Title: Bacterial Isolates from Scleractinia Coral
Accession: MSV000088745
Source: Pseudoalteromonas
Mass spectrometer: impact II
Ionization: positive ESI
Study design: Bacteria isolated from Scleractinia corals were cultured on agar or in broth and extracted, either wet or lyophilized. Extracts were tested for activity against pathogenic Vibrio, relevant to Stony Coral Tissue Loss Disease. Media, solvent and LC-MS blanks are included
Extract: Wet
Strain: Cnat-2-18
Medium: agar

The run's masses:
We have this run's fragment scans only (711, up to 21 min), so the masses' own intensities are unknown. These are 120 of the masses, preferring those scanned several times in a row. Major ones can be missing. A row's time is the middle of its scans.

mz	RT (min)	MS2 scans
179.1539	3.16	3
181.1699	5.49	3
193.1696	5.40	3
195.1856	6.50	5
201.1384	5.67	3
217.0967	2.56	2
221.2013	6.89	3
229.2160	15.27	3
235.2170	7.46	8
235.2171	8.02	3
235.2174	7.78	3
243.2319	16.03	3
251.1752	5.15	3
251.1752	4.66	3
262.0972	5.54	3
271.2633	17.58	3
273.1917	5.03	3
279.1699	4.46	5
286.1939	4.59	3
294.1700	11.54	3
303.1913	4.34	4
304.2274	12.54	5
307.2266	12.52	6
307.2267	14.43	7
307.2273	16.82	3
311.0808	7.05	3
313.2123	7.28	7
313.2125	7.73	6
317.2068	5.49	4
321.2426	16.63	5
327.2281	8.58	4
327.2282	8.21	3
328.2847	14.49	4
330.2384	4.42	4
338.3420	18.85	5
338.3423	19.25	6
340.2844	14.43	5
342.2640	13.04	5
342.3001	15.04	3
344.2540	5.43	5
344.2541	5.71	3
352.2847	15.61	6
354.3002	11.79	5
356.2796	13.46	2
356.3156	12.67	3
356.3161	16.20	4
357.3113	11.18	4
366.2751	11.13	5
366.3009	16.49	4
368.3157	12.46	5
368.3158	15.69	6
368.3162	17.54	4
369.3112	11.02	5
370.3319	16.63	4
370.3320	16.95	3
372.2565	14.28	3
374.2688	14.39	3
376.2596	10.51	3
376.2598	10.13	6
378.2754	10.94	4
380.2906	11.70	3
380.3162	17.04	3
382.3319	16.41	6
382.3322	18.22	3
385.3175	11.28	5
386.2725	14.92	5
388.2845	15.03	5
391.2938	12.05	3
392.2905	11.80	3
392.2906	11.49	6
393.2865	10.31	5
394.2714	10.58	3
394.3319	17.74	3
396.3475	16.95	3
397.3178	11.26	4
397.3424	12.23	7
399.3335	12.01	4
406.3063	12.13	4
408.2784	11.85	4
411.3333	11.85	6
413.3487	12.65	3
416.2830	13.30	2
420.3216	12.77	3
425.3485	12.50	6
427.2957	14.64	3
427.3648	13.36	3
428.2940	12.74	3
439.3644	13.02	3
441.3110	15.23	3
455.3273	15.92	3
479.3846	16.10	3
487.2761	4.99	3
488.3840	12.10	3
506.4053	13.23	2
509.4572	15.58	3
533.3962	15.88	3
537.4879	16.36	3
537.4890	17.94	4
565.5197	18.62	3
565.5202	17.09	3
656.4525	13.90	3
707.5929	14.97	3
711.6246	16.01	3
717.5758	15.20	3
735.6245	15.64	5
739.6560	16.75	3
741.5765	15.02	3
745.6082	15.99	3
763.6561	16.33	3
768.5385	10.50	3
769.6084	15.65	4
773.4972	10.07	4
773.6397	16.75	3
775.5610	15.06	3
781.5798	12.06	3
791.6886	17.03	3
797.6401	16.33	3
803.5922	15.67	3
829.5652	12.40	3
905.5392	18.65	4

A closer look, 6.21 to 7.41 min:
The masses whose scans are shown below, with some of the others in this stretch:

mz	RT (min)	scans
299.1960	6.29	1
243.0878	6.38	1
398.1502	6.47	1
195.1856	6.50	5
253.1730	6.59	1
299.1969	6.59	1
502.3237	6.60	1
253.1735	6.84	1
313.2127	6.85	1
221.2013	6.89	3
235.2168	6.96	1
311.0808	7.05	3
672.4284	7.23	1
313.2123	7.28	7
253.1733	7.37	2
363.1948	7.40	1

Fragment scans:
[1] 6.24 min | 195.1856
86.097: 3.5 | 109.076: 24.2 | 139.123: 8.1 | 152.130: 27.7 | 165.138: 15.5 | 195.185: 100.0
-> The ion is C12H23N2+.
Annotated peaks: 195.185 = precursor | 165.138 = C10H17N2+ loss of C2H6 | 139.123 = C8H15N2+ loss of C4H8 | 109.076 = C6H9N2+ loss of C6H14 | 86.097 = C5H12N+

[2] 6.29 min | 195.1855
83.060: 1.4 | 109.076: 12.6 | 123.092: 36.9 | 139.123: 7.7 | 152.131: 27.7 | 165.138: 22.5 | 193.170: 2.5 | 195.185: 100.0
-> The ion is C12H23N2+.
Annotated peaks: 195.185 = precursor | 165.138 = C10H17N2+ loss of C2H6 | 139.123 = C8H15N2+ loss of C4H8 | 123.092 = C7H11N2+ loss of C5H12 | 109.076 = C6H9N2+ loss of C6H14

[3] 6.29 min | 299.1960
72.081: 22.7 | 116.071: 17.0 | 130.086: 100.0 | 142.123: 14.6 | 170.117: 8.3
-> Likely formula C15H26N2O4 ([M+H]+, ion C15H27N2O4+).
Annotated peaks: 170.117 = C9H16NO2+ | 142.123 = C8H16NO+ | 130.086 = C6H12NO2+ | 116.071 = C5H10NO2+ | 72.081 = C4H10N+

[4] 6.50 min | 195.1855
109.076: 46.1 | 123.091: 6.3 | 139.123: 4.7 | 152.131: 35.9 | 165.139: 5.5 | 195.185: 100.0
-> The ion is C12H23N2+.
Annotated peaks: 195.185 = precursor | 165.139 = C10H17N2+ loss of C2H6 | 139.123 = C8H15N2+ loss of C4H8 | 123.091 = C7H11N2+ loss of C5H12 | 109.076 = C6H9N2+ loss of C6H14

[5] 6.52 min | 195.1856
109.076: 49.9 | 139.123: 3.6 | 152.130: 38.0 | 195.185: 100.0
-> The ion is C12H23N2+.
Annotated peaks: 195.185 = precursor | 139.123 = C8H15N2+ loss of C4H8 | 109.076 = C6H9N2+ loss of C6H14

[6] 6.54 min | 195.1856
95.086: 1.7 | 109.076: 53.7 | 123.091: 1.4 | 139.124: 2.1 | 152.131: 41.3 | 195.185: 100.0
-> The ion is C12H23N2+.
Annotated peaks: 195.185 = precursor | 109.076 = C6H9N2+ loss of C6H14

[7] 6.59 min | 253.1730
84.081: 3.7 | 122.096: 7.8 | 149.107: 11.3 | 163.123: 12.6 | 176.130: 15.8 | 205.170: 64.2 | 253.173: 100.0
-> Likely formula C14H24N2S ([M+H]+, ion C14H25N2S+).
Annotated peaks: 253.173 = precursor | 205.170 = C13H21N2+ loss of CH4S | 176.130 = C11H16N2+• | 163.123 = C10H15N2+ loss of C4H10S | 149.107 = C9H13N2+ | 122.096 = C8H12N+ | 84.081 = C5H10N+

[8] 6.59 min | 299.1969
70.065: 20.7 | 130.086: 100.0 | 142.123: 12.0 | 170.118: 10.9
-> Likely formula C15H26N2O4 ([M+H]+, ion C15H27N2O4+).
Annotated peaks: 170.118 = C9H16NO2+ | 142.123 = C8H16NO+ | 130.086 = C6H12NO2+ | 70.065 = C4H8N+

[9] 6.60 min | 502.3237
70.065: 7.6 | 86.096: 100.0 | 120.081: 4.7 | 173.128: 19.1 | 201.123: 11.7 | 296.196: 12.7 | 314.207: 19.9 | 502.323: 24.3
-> Likely formula C23H43N5O7 ([M+H]+, ion C23H44N5O7+).
Annotated peaks: 502.323 = precursor | 314.207 = C15H28N3O4+ | 296.196 = C15H26N3O3+ | 201.123 = C9H17N2O3+ | 173.128 = C8H17N2O2+ | 120.081 = C8H10N+ | 86.096 = C5H12N+ | 70.065 = C4H8N+

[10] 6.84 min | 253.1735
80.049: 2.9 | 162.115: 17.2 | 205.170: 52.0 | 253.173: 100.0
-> Likely formula C14H24N2S ([M+H]+, ion C14H25N2S+).
Annotated peaks: 253.173 = precursor | 205.170 = C13H21N2+ loss of CH4S | 162.115 = C10H14N2+• | 80.049 = C5H6N+

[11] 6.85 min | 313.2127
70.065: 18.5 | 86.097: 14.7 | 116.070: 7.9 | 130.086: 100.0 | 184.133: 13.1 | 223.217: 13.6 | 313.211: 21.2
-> Likely formula C16H28N2O4 ([M+H]+, ion C16H29N2O4+). Likely class: Carboxylic acids and derivatives.
Possible structures for C16H28N2O4 [M+H]+ (probability): CCCC(=O)NC(C(=O)N1CCCC1C(=O)OC)C(C)CC (in silico) 0.11 | CCCC(=O)NC(CC(C)C)C(=O)N1CCCC1C(=O)OC (in silico) 0.03 | not listed 0.86
Annotated peaks: 313.211 = precursor | 223.217 = C14H27N2+ loss of C2H2O4 | 184.133 = C10H18NO2+ | 130.086 = C6H12NO2+ | 116.070 = C5H10NO2+ | 86.097 = C5H12N+ | 70.065 = C4H8N+

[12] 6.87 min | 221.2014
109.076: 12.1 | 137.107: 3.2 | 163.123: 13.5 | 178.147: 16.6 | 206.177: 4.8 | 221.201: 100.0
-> Likely formula C14H24N2 ([M+H]+, ion C14H25N2+).
Possible structures for C14H24N2 [M+H]+ (probability): 2,5-dimethyl-3,6-bis(2-methylpropyl)pyrazine, Cc1nc(CC(C)C)c(C)nc1CC(C)C 0.11 | 2,5-dimethyl-1-N,4-N-di(propan-2-yl)benzene-1,4-diamine, Cc1cc(NC(C)C)c(C)cc1NC(C)C 0.06 | not listed 0.83
Annotated peaks: 221.201 = precursor | 206.177 = C13H22N2+• | 178.147 = C11H18N2+• | 163.123 = C10H15N2+ loss of C4H10 | 137.107 = C8H13N2+ loss of C6H12 | 109.076 = C6H9N2+

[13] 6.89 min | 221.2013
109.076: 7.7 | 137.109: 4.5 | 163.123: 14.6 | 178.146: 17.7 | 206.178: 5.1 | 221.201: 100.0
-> Likely formula C14H24N2 ([M+H]+, ion C14H25N2+).
Possible structures for C14H24N2 [M+H]+ (probability): 2,5-dimethyl-3,6-bis(2-methylpropyl)pyrazine, Cc1nc(CC(C)C)c(C)nc1CC(C)C 0.11 | 2,5-dimethyl-1-N,4-N-di(propan-2-yl)benzene-1,4-diamine, Cc1cc(NC(C)C)c(C)cc1NC(C)C 0.06 | not listed 0.83
Annotated peaks: 221.201 = precursor | 206.178 = C13H22N2+• | 178.146 = C11H18N2+• | 163.123 = C10H15N2+ loss of C4H10 | 109.076 = C6H9N2+

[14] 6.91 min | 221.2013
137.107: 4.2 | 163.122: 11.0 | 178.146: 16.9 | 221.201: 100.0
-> Likely formula C14H24N2 ([M+H]+, ion C14H25N2+).
Possible structures for C14H24N2 [M+H]+ (probability): 2,3-dimethyl-1-N,4-N-di(propan-2-yl)benzene-1,4-diamine, Cc1c(NC(C)C)ccc(NC(C)C)c1C 0.23 | 2,5-dimethyl-1-N,4-N-di(propan-2-yl)benzene-1,4-diamine, Cc1cc(NC(C)C)c(C)cc1NC(C)C 0.16 | CCC(Nc1cccc(N(C)C)c1)C(C)C 0.03 | not listed 0.58
Annotated peaks: 221.201 = precursor | 178.146 = C11H18N2+• | 163.122 = C10H15N2+ loss of C4H10 | 137.107 = C8H13N2+ loss of C6H12

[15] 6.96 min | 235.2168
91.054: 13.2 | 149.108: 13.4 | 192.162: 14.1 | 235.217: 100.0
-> The ion is C15H27N2+.
Annotated peaks: 235.217 = precursor | 192.162 = C12H20N2+• | 149.108 = C9H13N2+ loss of C6H14 | 91.054 = C7H7+

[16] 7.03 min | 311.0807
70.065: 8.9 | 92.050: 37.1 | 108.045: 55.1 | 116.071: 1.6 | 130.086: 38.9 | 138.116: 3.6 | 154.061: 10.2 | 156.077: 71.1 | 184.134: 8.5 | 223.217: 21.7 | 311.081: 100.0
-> Likely Sulfadimethoxine, COc1cc(NS(=O)(=O)c2ccc(N)cc2)nc(OC)n1 (C12H14N4O4S, [M+H]+). Likely class: Benzene and substituted derivatives.
Possible structures for C12H14N4O4S [M+H]+ (probability): Sulfadimethoxine, COc1cc(NS(=O)(=O)c2ccc(N)cc2)nc(OC)n1 0.71 | sulphamoprine, COc1cc(OC)nc(NS(=O)(=O)c2ccc(N)cc2)n1 0.22 | not listed 0.07
Annotated peaks: 311.081 = precursor | 156.077 = C6H10N3O2+ | 154.061 = C6H8N3O2+ | 130.086 = C6H12NO2+ | 108.045 = C6H6NO+ | 92.050 = C6H6N+ | 70.065 = C4H8N+

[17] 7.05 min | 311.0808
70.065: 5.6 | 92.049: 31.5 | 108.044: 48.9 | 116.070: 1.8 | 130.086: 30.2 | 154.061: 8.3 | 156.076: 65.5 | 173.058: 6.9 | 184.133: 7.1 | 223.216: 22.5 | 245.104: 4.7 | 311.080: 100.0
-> [M+H]+ of C12H14N4O4S. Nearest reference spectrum Sulfadimethoxine, COc1cc(NS(=O)(=O)c2ccc(N)cc2)nc(OC)n1; the fit is partial, so an isomer is as likely.
Annotated peaks: 311.080 = precursor | 245.104 = C12H13N4O2+ loss of H2O2S | 173.058 = C9H7N3O+• | 156.076 = C6H10N3O2+ | 154.061 = C6H8N3O2+ | 108.044 = C6H6NO+ | 92.049 = C6H6N+

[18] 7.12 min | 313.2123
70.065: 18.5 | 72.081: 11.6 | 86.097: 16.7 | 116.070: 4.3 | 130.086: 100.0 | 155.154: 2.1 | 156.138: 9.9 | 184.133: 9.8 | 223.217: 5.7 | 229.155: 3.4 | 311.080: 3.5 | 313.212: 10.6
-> Likely formula C16H28N2O4 ([M+H]+, ion C16H29N2O4+).
Possible structures for C16H28N2O4 [M+H]+ (probability): CCCC(=O)NC(C(=O)N1CCCC1C(=O)OC)C(C)CC (in silico) 0.11 | CCCC(=O)NC(CC(C)C)C(=O)N1CCCC1C(=O)OC (in silico) 0.03 | not listed 0.86
Annotated peaks: 313.212 = precursor | 223.217 = C14H27N2+ loss of C2H2O4 | 184.133 = C10H18NO2+ | 156.138 = C9H18NO+ | 130.086 = C6H12NO2+ | 116.070 = C5H10NO2+ | 86.097 = C5H12N+ | 72.081 = C4H10N+ | 70.065 = C4H8N+

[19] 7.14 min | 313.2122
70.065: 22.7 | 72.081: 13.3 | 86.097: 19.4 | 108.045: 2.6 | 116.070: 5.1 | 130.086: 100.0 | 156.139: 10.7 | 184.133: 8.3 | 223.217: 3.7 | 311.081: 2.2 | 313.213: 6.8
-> Likely formula C16H28N2O4 ([M+H]+, ion C16H29N2O4+).
Possible structures for C16H28N2O4 [M+H]+ (probability): CCCC(=O)NC(C(=O)N1CCCC1C(=O)OC)C(C)CC (in silico) 0.11 | CCCC(=O)NC(CC(C)C)C(=O)N1CCCC1C(=O)OC (in silico) 0.03 | not listed 0.86
Annotated peaks: 313.213 = precursor | 184.133 = C10H18NO2+ | 156.139 = C9H18NO+ | 130.086 = C6H12NO2+ | 116.070 = C5H10NO2+ | 86.097 = C5H12N+ | 72.081 = C4H10N+ | 70.065 = C4H8N+

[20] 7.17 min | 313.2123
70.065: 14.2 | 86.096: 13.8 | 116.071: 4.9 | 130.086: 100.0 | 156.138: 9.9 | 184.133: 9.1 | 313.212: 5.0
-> Likely formula C16H28N2O4 ([M+H]+, ion C16H29N2O4+).
Possible structures for C16H28N2O4 [M+H]+ (probability): CCCC(=O)NC(C(=O)N1CCCC1C(=O)OC)C(C)CC (in silico) 0.11 | CCCC(=O)NC(CC(C)C)C(=O)N1CCCC1C(=O)OC (in silico) 0.03 | not listed 0.86
Annotated peaks: 313.212 = precursor | 184.133 = C10H18NO2+ | 156.138 = C9H18NO+ | 130.086 = C6H12NO2+ | 116.071 = C5H10NO2+ | 86.096 = C5H12N+ | 70.065 = C4H8N+

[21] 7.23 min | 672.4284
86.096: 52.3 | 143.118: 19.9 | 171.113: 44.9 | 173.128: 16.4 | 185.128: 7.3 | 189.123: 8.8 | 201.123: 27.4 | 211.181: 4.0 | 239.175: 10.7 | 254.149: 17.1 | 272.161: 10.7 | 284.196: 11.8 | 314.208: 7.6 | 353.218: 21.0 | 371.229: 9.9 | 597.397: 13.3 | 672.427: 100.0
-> Tentative composition C31H58N7O9+.
Annotated peaks: 672.427 = precursor | 597.397 = C29H53N6O7+ loss of C2H5NO2 | 284.196 = C14H26N3O3+ | 254.149 = C12H20N3O3+ | 239.175 = C13H23N2O2+ | 211.181 = C12H23N2O+ | 201.123 = C9H17N2O3+ | 189.123 = C8H17N2O3+ | 185.128 = C9H17N2O2+ | 173.128 = C8H17N2O2+ | 171.113 = C8H15N2O2+ | 143.118 = C7H15N2O+ | 86.096 = C5H12N+

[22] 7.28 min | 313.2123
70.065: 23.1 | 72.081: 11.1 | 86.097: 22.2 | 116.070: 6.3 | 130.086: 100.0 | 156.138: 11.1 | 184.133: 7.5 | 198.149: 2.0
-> Likely formula C16H28N2O4 ([M+H]+, ion C16H29N2O4+). Likely class: Carboxylic acids and derivatives.
Possible structures for C16H28N2O4 [M+H]+ (probability): CCCC(=O)NC(C(=O)N1CCCC1C(=O)OC)C(C)CC (in silico) 0.11 | CCCC(=O)NC(CC(C)C)C(=O)N1CCCC1C(=O)OC (in silico) 0.03 | not listed 0.86
Annotated peaks: 184.133 = C10H18NO2+ | 156.138 = C9H18NO+ | 130.086 = C6H12NO2+ | 116.070 = C5H10NO2+ | 86.097 = C5H12N+ | 72.081 = C4H10N+ | 70.065 = C4H8N+

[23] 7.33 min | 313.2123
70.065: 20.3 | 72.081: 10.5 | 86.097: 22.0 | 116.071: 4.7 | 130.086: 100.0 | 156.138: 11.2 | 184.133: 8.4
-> Likely formula C16H28N2O4 ([M+H]+, ion C16H29N2O4+).
Possible structures for C16H28N2O4 [M+H]+ (probability): CCCC(=O)NC(C(=O)N1CCCC1C(=O)OC)C(C)CC (in silico) 0.11 | CCCC(=O)NC(CC(C)C)C(=O)N1CCCC1C(=O)OC (in silico) 0.03 | not listed 0.86
Annotated peaks: 184.133 = C10H18NO2+ | 156.138 = C9H18NO+ | 130.086 = C6H12NO2+ | 116.071 = C5H10NO2+ | 86.097 = C5H12N+ | 72.081 = C4H10N+ | 70.065 = C4H8N+

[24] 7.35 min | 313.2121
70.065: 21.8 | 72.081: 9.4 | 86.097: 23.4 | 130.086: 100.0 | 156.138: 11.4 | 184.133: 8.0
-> Likely formula C16H28N2O4 ([M+H]+, ion C16H29N2O4+).
Possible structures for C16H28N2O4 [M+H]+ (probability): CCCC(=O)NC(C(=O)N1CCCC1C(=O)OC)C(C)CC (in silico) 0.11 | CCCC(=O)NC(CC(C)C)C(=O)N1CCCC1C(=O)OC (in silico) 0.03 | not listed 0.86
Annotated peaks: 184.133 = C10H18NO2+ | 156.138 = C9H18NO+ | 130.086 = C6H12NO2+ | 86.097 = C5H12N+ | 72.081 = C4H10N+ | 70.065 = C4H8N+

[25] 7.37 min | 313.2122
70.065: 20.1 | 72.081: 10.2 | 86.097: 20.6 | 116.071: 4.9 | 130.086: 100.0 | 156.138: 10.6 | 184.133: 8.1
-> Likely formula C16H28N2O4 ([M+H]+, ion C16H29N2O4+). Likely class: Carboxylic acids and derivatives.
Possible structures for C16H28N2O4 [M+H]+ (probability): CCCC(=O)NC(C(=O)N1CCCC1C(=O)OC)C(C)CC (in silico) 0.11 | CCCC(=O)NC(CC(C)C)C(=O)N1CCCC1C(=O)OC (in silico) 0.03 | not listed 0.86
Annotated peaks: 184.133 = C10H18NO2+ | 156.138 = C9H18NO+ | 130.086 = C6H12NO2+ | 116.071 = C5H10NO2+ | 86.097 = C5H12N+ | 72.081 = C4H10N+ | 70.065 = C4H8N+

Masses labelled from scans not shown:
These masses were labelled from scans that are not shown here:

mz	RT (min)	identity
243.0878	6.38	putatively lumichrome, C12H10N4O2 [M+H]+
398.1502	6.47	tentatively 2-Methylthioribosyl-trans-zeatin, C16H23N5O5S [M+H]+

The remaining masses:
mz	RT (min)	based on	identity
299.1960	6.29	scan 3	probably C15H26N2O4 [M+H]+
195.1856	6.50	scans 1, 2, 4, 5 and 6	C12H23N2+
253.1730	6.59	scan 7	probably C14H24N2S [M+H]+
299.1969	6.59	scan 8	probably C15H26N2O4 [M+H]+
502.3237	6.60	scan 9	probably C23H43N5O7 [M+H]+
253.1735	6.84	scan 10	probably C14H24N2S [M+H]+
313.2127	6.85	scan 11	probably C16H28N2O4 [M+H]+
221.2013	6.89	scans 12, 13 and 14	probably C14H24N2 [M+H]+
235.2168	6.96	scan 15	C15H27N2+
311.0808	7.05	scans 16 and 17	likely Sulfadimethoxine, C12H14N4O4S [M+H]+, often an added standard
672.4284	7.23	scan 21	tentatively C31H58N7O9+
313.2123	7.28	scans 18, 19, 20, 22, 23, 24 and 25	probably C16H28N2O4 [M+H]+
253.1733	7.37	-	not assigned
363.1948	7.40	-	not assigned